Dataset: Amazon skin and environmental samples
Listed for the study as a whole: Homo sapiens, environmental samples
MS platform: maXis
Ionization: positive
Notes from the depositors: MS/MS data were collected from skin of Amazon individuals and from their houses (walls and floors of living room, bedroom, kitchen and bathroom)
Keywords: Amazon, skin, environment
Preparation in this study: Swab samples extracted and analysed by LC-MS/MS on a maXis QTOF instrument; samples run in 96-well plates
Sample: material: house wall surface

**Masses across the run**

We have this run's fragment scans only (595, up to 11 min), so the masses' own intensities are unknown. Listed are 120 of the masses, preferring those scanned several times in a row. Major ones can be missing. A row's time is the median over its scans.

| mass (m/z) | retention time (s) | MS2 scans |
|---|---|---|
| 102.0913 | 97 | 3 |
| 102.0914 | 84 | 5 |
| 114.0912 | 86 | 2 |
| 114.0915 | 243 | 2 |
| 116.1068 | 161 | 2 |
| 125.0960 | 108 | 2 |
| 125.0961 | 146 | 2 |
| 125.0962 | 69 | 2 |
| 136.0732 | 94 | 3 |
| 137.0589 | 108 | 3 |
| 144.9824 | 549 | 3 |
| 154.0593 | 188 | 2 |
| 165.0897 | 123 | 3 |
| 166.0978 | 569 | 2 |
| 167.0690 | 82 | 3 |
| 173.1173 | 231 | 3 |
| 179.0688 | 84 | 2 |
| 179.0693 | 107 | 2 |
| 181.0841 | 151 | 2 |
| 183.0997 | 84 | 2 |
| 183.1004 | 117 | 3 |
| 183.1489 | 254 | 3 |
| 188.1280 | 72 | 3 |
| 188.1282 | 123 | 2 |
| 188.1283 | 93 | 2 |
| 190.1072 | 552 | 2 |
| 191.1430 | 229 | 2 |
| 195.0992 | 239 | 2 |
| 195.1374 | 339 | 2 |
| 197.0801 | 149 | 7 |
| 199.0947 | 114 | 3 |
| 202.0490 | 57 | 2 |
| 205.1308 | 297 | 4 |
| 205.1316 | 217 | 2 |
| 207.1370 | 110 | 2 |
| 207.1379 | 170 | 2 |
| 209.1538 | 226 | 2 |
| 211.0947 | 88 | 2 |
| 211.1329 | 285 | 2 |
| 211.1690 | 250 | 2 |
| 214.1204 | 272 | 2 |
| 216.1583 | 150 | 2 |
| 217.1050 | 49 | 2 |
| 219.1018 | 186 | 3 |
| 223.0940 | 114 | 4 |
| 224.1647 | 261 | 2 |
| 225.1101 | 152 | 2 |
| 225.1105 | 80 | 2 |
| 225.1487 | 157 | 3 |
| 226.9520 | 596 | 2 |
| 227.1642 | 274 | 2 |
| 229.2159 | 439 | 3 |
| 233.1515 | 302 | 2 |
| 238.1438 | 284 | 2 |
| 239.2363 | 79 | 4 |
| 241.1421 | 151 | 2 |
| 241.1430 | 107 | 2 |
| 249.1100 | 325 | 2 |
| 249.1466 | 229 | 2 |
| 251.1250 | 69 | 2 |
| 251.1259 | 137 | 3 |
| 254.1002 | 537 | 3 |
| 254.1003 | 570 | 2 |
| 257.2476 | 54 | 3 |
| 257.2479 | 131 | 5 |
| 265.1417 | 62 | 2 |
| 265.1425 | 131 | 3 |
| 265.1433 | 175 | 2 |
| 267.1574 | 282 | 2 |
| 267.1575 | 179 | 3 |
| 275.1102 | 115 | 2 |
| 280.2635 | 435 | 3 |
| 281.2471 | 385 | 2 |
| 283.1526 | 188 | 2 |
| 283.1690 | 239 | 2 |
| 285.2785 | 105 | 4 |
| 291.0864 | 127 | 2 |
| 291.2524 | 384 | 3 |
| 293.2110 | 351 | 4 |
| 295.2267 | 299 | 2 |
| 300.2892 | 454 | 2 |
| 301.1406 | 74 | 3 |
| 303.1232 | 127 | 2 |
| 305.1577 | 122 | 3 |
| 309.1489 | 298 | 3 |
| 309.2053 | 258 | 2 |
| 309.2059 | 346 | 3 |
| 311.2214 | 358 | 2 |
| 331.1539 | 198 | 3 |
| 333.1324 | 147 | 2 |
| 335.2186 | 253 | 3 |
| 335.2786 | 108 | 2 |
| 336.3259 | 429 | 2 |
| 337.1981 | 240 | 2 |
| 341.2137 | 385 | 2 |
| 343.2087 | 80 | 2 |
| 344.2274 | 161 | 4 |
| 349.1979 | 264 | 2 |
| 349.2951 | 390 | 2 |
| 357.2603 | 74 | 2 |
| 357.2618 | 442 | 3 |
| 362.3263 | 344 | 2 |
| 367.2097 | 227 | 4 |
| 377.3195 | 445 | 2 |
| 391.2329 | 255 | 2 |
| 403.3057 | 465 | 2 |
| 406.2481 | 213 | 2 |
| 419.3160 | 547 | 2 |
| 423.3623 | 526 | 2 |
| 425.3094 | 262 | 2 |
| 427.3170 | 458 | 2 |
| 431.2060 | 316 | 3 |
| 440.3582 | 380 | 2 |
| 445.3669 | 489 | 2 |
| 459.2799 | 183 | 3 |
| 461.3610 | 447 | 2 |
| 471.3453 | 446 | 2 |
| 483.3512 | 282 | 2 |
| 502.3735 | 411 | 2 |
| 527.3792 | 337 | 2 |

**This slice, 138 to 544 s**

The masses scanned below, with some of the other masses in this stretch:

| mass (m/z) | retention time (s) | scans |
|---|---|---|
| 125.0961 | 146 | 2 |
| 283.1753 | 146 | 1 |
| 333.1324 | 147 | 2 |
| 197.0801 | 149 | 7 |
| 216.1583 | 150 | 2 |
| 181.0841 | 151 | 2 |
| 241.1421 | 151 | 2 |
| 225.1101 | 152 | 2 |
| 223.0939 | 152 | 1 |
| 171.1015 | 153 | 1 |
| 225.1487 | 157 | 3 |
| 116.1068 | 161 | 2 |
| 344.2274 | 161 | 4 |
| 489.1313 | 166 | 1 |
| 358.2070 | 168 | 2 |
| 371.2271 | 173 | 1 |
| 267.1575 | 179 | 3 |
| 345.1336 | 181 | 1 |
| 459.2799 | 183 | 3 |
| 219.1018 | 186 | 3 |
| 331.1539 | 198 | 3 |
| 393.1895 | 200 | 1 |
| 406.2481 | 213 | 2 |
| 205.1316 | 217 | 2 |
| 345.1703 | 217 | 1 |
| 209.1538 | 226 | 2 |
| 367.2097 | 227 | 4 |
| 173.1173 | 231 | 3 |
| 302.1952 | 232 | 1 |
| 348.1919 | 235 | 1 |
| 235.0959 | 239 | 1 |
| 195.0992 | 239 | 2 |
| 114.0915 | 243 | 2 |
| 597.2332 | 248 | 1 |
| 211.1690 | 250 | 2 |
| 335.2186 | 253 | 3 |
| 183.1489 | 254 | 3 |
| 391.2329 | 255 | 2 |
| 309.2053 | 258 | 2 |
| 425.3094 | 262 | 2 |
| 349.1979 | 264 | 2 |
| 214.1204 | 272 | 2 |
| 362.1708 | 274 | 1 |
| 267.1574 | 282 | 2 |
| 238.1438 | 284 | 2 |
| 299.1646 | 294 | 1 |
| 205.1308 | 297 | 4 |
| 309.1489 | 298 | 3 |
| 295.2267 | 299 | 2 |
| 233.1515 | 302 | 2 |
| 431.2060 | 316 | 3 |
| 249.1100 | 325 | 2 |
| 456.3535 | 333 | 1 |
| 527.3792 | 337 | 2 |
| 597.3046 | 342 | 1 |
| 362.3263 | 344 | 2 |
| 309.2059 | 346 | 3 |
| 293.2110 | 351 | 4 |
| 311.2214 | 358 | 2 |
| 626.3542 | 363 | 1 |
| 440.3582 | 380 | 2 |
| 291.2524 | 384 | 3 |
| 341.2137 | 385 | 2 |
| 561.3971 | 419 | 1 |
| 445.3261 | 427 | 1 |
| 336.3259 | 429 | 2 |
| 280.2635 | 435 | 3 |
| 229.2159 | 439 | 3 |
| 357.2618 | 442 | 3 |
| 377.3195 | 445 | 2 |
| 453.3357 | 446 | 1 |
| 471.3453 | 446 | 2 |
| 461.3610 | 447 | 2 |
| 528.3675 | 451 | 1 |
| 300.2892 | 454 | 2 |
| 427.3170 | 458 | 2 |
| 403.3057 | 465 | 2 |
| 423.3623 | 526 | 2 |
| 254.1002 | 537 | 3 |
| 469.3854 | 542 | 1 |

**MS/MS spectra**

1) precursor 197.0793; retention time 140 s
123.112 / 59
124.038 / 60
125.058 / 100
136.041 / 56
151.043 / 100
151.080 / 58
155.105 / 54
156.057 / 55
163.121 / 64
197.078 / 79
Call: The ion is C8H14NaO4+. This ion alone may not settle the call. Some main peaks are unassigned, so the spectrum may be mixed.

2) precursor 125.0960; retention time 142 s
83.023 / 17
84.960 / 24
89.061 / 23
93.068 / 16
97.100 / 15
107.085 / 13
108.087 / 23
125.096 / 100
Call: Best ion formula, uncertain: C8H13O+. A better scan would help confirm this.

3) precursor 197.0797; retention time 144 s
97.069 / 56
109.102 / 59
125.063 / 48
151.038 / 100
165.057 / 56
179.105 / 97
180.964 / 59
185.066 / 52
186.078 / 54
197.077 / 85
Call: Precursor loses C2H6O to 151.038. Low-mass fragments fit 109.102 C8H13+. Formula: undetermined. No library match.

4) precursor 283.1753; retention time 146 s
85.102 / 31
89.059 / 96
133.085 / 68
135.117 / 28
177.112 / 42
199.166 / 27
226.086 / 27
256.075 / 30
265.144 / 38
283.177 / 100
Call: The ion is C12H27O7+. A better scan would help confirm this.

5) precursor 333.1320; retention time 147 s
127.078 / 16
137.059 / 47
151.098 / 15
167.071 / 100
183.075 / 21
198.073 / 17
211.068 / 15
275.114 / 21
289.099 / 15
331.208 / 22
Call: Best ion formula, uncertain: C18H21O6+. A better scan would help confirm this. Some main peaks are unassigned, so the spectrum may be mixed.

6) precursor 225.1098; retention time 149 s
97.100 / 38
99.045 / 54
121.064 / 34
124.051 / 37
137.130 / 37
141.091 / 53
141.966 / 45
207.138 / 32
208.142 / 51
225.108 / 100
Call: Best ion formula, uncertain: C10H18NaO4+. A better scan would help confirm this. Some main peaks are unassigned, so the spectrum may be mixed.

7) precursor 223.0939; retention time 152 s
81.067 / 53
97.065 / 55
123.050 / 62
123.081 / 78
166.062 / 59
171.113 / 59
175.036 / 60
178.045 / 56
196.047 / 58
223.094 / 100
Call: Best ion formula, uncertain: C10H16NaO4+. A better scan would help confirm this. Some main peaks are unassigned, so the spectrum may be mixed.

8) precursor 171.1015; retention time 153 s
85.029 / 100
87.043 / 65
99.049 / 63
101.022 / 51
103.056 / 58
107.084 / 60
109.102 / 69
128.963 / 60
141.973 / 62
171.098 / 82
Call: Precursor loses CH2O2 + H2O to 107.084. Low-mass fragments fit 109.102 C8H13+, 87.043 C4H7O2+, 85.029 C4H5O2+. Formula: undetermined. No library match.

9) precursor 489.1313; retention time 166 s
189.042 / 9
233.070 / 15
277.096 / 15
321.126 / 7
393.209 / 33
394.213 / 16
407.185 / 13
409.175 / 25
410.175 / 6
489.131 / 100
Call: Precursor loses SO3 to 409.175. Formula: undetermined. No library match.

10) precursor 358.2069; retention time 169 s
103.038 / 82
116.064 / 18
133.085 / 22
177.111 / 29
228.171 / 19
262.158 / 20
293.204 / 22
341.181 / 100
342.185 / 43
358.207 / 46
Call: Precursor loses NH3 to 341.181. Low-mass fragments fit 103.038 C4H7O3+. Formula: undetermined. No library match.

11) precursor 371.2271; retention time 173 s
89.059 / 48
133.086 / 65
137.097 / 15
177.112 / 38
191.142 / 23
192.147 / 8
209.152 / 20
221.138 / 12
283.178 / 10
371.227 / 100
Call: The ion is C16H35O9+.
Peaks:
89.059: C4H9O2+
133.086: C6H13O3+
137.097: C9H13O+
177.112: C8H17O4+ (loss of C8H18O5)
191.142: C13H19O+
221.138: C10H21O5+ (loss of C6H14O4)
371.227: C16H35O9+ (precursor)

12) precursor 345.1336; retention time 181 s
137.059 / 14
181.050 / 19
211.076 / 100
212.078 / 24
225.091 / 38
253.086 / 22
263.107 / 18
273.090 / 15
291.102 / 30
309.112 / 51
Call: Ion C19H21O6+, likely [M+H]+ of C19H20O6; structure open.
Ranked candidates for C19H20O6 [M+H]+:
carpinontriol B, O=C1CCc2ccc(O)c(c2)-c2cc(ccc2O)CC(O)C(O)C1O (13%)
Carpinontriol A, O=C1CC(O)C(O)Cc2ccc(O)c(c2)-c2cc(ccc2O)CC1O (11%)
O=C1CC(O)Cc2ccc(O)c(c2)-c2cc(ccc2O)CC(O)C1O (4%)
not listed (72%)
Peaks:
137.059: C8H9O2+
181.050: C9H9O4+ (loss of C10H12O2)
211.076: C14H11O2+ (loss of C5H10O4)
225.091: C15H13O2+ (loss of C4H8O4)
253.086: C16H13O3+ (loss of C3H8O3)
263.107: C18H15O2+
273.090: C19H13O2+
291.102: C19H15O3+ (loss of 3 H2O)
309.112: C19H17O4+ (loss of 2 H2O)

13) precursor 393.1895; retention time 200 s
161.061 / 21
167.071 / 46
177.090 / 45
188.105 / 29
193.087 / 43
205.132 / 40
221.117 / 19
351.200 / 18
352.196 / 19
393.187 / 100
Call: Formula: undetermined. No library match.

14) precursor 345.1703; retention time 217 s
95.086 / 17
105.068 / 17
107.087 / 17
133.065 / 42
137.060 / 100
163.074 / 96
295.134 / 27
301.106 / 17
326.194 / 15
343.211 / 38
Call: The ion is C20H25O5+.
Ranked candidates:
Secoisolariciresinol, COc1cc(CC(CO)C(CO)Cc2ccc(O)c(OC)c2)ccc1O as [M+H-H2O]+ (13%)
3,4-Divanillyltetrahydrofuran, COc1cc(CC2COCC2Cc2ccc(O)c(OC)c2)ccc1O as [M+H]+ (10%)
not listed (77%)
Peaks:
95.086: C7H11+
107.087: C8H11+
133.065: C9H9O+
137.060: C8H9O2+
163.074: C10H11O2+ (loss of C10H14O3)
295.134: C19H19O3+
301.106: C17H17O5+ (loss of C3H8)

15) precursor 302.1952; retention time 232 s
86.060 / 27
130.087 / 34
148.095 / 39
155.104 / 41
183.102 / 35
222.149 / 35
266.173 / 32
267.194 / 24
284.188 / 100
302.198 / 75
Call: Precursor loses 2 H2O to 266.173. Low-mass fragments fit 130.087 C6H12NO2+, 86.060 C4H8NO+. Formula: undetermined. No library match.

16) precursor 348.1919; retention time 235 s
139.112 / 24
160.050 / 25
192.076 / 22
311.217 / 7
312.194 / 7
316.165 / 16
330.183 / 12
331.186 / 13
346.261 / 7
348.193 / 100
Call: Precursor loses CH4O to 316.165. Ranked ion formulas (unconfirmed): C18H26N3O4+, score 0.83. The first would be C18H25N3O4 as [M+H]+. Under C18H26N3O4+: assigned product ions: 330.183 C18H24N3O3+, 316.165 C17H22N3O3+, 192.076 C9H10N3O2+, 160.050 C8H6N3O+, 139.112 C9H15O+. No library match.

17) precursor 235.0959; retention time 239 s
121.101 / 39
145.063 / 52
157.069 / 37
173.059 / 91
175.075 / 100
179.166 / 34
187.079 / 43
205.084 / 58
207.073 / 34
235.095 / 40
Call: Best ion formula, uncertain: C13H15O4+. May be an in-source fragment. Some main peaks are unassigned, so the spectrum may be mixed.

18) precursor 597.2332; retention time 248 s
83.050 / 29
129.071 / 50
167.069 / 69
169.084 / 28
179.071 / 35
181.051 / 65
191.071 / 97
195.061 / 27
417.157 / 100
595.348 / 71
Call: Low-mass fragments fit 83.050 C5H7O+. Formula: undetermined. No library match.

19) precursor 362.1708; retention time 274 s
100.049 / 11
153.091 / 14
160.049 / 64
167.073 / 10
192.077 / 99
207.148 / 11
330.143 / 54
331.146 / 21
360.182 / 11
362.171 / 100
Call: Precursor loses CH4O to 330.143. Ranked ion formulas (unconfirmed): C18H24N3O5+, score 0.54. The first would be C18H23N3O5 as [M+H]+. Under C18H24N3O5+: assigned ions: 330.143 C17H20N3O4+, 192.077 C9H10N3O2+, 153.091 C9H13O2+. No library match.

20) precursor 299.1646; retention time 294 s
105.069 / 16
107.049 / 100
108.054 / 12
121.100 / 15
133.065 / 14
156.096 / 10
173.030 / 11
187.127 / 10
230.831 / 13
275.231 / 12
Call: The ion is C19H23O3+.
Peaks:
105.069: C8H9+ (loss of C11H14O3)
107.049: C7H7O+ (loss of C12H16O2)
121.100: C9H13+ (loss of C10H10O3)
133.065: C9H9O+ (loss of C10H14O2)

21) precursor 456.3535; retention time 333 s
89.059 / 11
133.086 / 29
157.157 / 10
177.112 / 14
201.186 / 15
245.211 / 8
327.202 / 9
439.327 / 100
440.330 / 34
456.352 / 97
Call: Ion C22H50NO8+, likely [M+NH4]+ of C22H46O8; structure open.
Ranked candidates for C22H46O8 [M+NH4]+:
CCCCCCCCOCCOCCOCCOCCOCCOCCOCCO (27%)
CCCCC(CC)COCCOCCOCCOCCOCCOCCOCCO (3%)
not listed (70%)
Peaks:
89.059: C4H9O2+
133.086: C6H13O3+
177.112: C8H17O4+
201.186: C12H25O2+
245.211: C14H29O3+
327.202: C14H31O8+ (loss of C8H19N)
439.327: C22H47O8+ (loss of NH3)
456.352: C22H50NO8+ (precursor)

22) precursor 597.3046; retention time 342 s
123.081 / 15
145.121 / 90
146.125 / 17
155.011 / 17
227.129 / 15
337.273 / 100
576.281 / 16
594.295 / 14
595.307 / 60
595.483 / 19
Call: Tentatively the lipid LPI 18:2 (C27H49O12P, [M+H]+).

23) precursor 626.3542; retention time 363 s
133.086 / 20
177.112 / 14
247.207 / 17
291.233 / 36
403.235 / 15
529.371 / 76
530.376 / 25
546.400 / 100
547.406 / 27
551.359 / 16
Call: Low-mass fragments fit 133.086 C6H13O3+. Often a marker: 133.086 (polyethylene glycol unit); isomers are possible. Formula: undetermined. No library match.

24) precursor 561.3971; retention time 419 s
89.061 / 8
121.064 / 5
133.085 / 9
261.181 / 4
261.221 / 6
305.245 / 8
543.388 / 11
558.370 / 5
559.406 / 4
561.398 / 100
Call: Best ion formula, uncertain: C28H58NaO9+. This ion alone may not settle the call.

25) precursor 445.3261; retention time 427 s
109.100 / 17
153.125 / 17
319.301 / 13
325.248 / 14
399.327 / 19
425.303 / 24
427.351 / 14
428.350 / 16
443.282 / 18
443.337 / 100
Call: Formula: undetermined. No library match.

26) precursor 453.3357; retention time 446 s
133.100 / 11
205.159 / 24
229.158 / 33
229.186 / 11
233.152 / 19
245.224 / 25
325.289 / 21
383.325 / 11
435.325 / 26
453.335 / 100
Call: The ion is C30H45O3+.
Peaks:
133.100: C10H13+
205.159: C14H21O+
229.158: C16H21O+
233.152: C15H21O2+
325.289: C24H37+ (loss of C6H8O3)
435.325: C30H43O2+ (loss of H2O)
453.335: C30H45O3+ (precursor)

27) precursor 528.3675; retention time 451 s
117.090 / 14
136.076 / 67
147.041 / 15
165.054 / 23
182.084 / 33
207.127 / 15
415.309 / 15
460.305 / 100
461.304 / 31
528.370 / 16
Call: Best ion formula, uncertain: C32H50NO5+. A better scan would help confirm this.
Peaks:
117.090: C6H13O2+
136.076: C8H10NO+
165.054: C9H9O3+
415.309: C26H41NO3+•
460.305: C27H42NO5+ (loss of C5H8)
461.304: C31H41O3+
528.370: C32H50NO5+ (precursor)

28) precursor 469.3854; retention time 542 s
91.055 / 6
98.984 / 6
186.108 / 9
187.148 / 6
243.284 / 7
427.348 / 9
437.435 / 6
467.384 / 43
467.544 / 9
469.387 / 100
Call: Formula: undetermined. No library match.

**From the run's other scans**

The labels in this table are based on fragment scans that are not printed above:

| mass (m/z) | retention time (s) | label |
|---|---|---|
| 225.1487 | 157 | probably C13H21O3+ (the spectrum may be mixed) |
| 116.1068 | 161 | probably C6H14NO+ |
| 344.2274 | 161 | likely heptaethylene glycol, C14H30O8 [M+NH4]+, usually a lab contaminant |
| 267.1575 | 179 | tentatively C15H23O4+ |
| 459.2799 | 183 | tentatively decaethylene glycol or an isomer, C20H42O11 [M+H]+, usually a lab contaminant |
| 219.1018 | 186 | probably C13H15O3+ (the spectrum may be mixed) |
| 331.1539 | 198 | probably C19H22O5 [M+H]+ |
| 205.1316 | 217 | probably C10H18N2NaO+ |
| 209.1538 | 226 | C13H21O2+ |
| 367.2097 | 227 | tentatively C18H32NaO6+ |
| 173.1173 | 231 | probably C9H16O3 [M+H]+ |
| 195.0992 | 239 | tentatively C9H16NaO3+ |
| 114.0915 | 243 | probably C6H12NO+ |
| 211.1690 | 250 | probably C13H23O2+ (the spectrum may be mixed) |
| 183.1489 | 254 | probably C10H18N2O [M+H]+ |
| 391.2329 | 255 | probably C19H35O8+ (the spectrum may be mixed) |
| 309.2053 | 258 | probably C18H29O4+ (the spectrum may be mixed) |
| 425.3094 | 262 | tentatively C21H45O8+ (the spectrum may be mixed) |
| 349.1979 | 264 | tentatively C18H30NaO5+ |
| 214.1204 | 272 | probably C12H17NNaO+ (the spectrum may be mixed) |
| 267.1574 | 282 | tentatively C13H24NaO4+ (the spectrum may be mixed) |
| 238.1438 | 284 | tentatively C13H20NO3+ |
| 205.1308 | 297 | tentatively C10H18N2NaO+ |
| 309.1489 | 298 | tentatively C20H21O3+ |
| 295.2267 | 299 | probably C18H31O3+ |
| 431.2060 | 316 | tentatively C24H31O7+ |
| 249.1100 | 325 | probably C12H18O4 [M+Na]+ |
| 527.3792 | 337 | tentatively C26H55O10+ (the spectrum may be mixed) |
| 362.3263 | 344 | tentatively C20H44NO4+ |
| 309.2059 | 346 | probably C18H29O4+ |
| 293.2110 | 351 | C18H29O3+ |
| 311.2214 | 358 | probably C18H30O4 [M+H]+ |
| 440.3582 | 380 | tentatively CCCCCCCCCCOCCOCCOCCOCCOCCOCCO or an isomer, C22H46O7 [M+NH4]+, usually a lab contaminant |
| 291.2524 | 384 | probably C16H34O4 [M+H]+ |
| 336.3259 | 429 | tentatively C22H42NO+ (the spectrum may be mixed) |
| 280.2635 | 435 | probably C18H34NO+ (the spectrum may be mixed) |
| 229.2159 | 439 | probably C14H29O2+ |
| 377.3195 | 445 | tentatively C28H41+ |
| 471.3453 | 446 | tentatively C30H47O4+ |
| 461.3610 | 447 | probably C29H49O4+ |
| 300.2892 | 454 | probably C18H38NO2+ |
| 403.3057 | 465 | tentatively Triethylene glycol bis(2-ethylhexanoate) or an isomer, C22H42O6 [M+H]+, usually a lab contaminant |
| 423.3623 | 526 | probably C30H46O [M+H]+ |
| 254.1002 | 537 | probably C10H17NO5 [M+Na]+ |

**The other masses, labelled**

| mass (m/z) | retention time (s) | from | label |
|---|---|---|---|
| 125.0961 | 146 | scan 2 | tentatively C8H13O+ |
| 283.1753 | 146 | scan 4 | probably C12H27O7+, in a PEG-type series, so probably a contaminant |
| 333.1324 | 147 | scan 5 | tentatively C18H21O6+ (the spectrum may be mixed) |
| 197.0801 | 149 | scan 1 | probably C8H14NaO4+ (the spectrum may be mixed) |
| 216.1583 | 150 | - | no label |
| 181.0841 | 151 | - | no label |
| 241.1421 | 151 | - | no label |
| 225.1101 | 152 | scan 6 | tentatively C10H18NaO4+ (the spectrum may be mixed) |
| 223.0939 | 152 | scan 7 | tentatively C10H16NaO4+ (the spectrum may be mixed) |
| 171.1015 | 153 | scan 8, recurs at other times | no label (perhaps background, or a peak's tail) |
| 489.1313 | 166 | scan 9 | no label |
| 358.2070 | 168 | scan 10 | no label |
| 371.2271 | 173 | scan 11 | C16H35O9+, in a PEG-type series, so probably a contaminant |
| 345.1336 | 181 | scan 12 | probably C19H20O6 [M+H]+ |
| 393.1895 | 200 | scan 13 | no label |
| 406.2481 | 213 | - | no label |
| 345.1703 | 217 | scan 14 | C20H25O5+ |
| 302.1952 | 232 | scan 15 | no label |
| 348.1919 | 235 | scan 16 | no label |
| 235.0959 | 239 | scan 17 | tentatively C13H15O4+ (the spectrum may be mixed) |
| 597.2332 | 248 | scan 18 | no label |
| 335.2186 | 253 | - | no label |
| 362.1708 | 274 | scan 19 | no label |
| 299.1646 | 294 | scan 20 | C19H23O3+ |
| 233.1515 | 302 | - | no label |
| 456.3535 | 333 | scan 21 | probably C22H46O8 [M+NH4]+ |
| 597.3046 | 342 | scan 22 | tentatively LPI 18:2, C27H49O12P [M+H]+ |
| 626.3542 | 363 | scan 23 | no label |
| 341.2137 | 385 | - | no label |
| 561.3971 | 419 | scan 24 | tentatively C28H58NaO9+ |
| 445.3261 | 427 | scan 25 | no label |
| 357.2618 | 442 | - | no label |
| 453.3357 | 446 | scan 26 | C30H45O3+ |
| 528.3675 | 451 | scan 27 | tentatively C32H50NO5+ |
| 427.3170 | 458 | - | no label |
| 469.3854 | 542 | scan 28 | no label |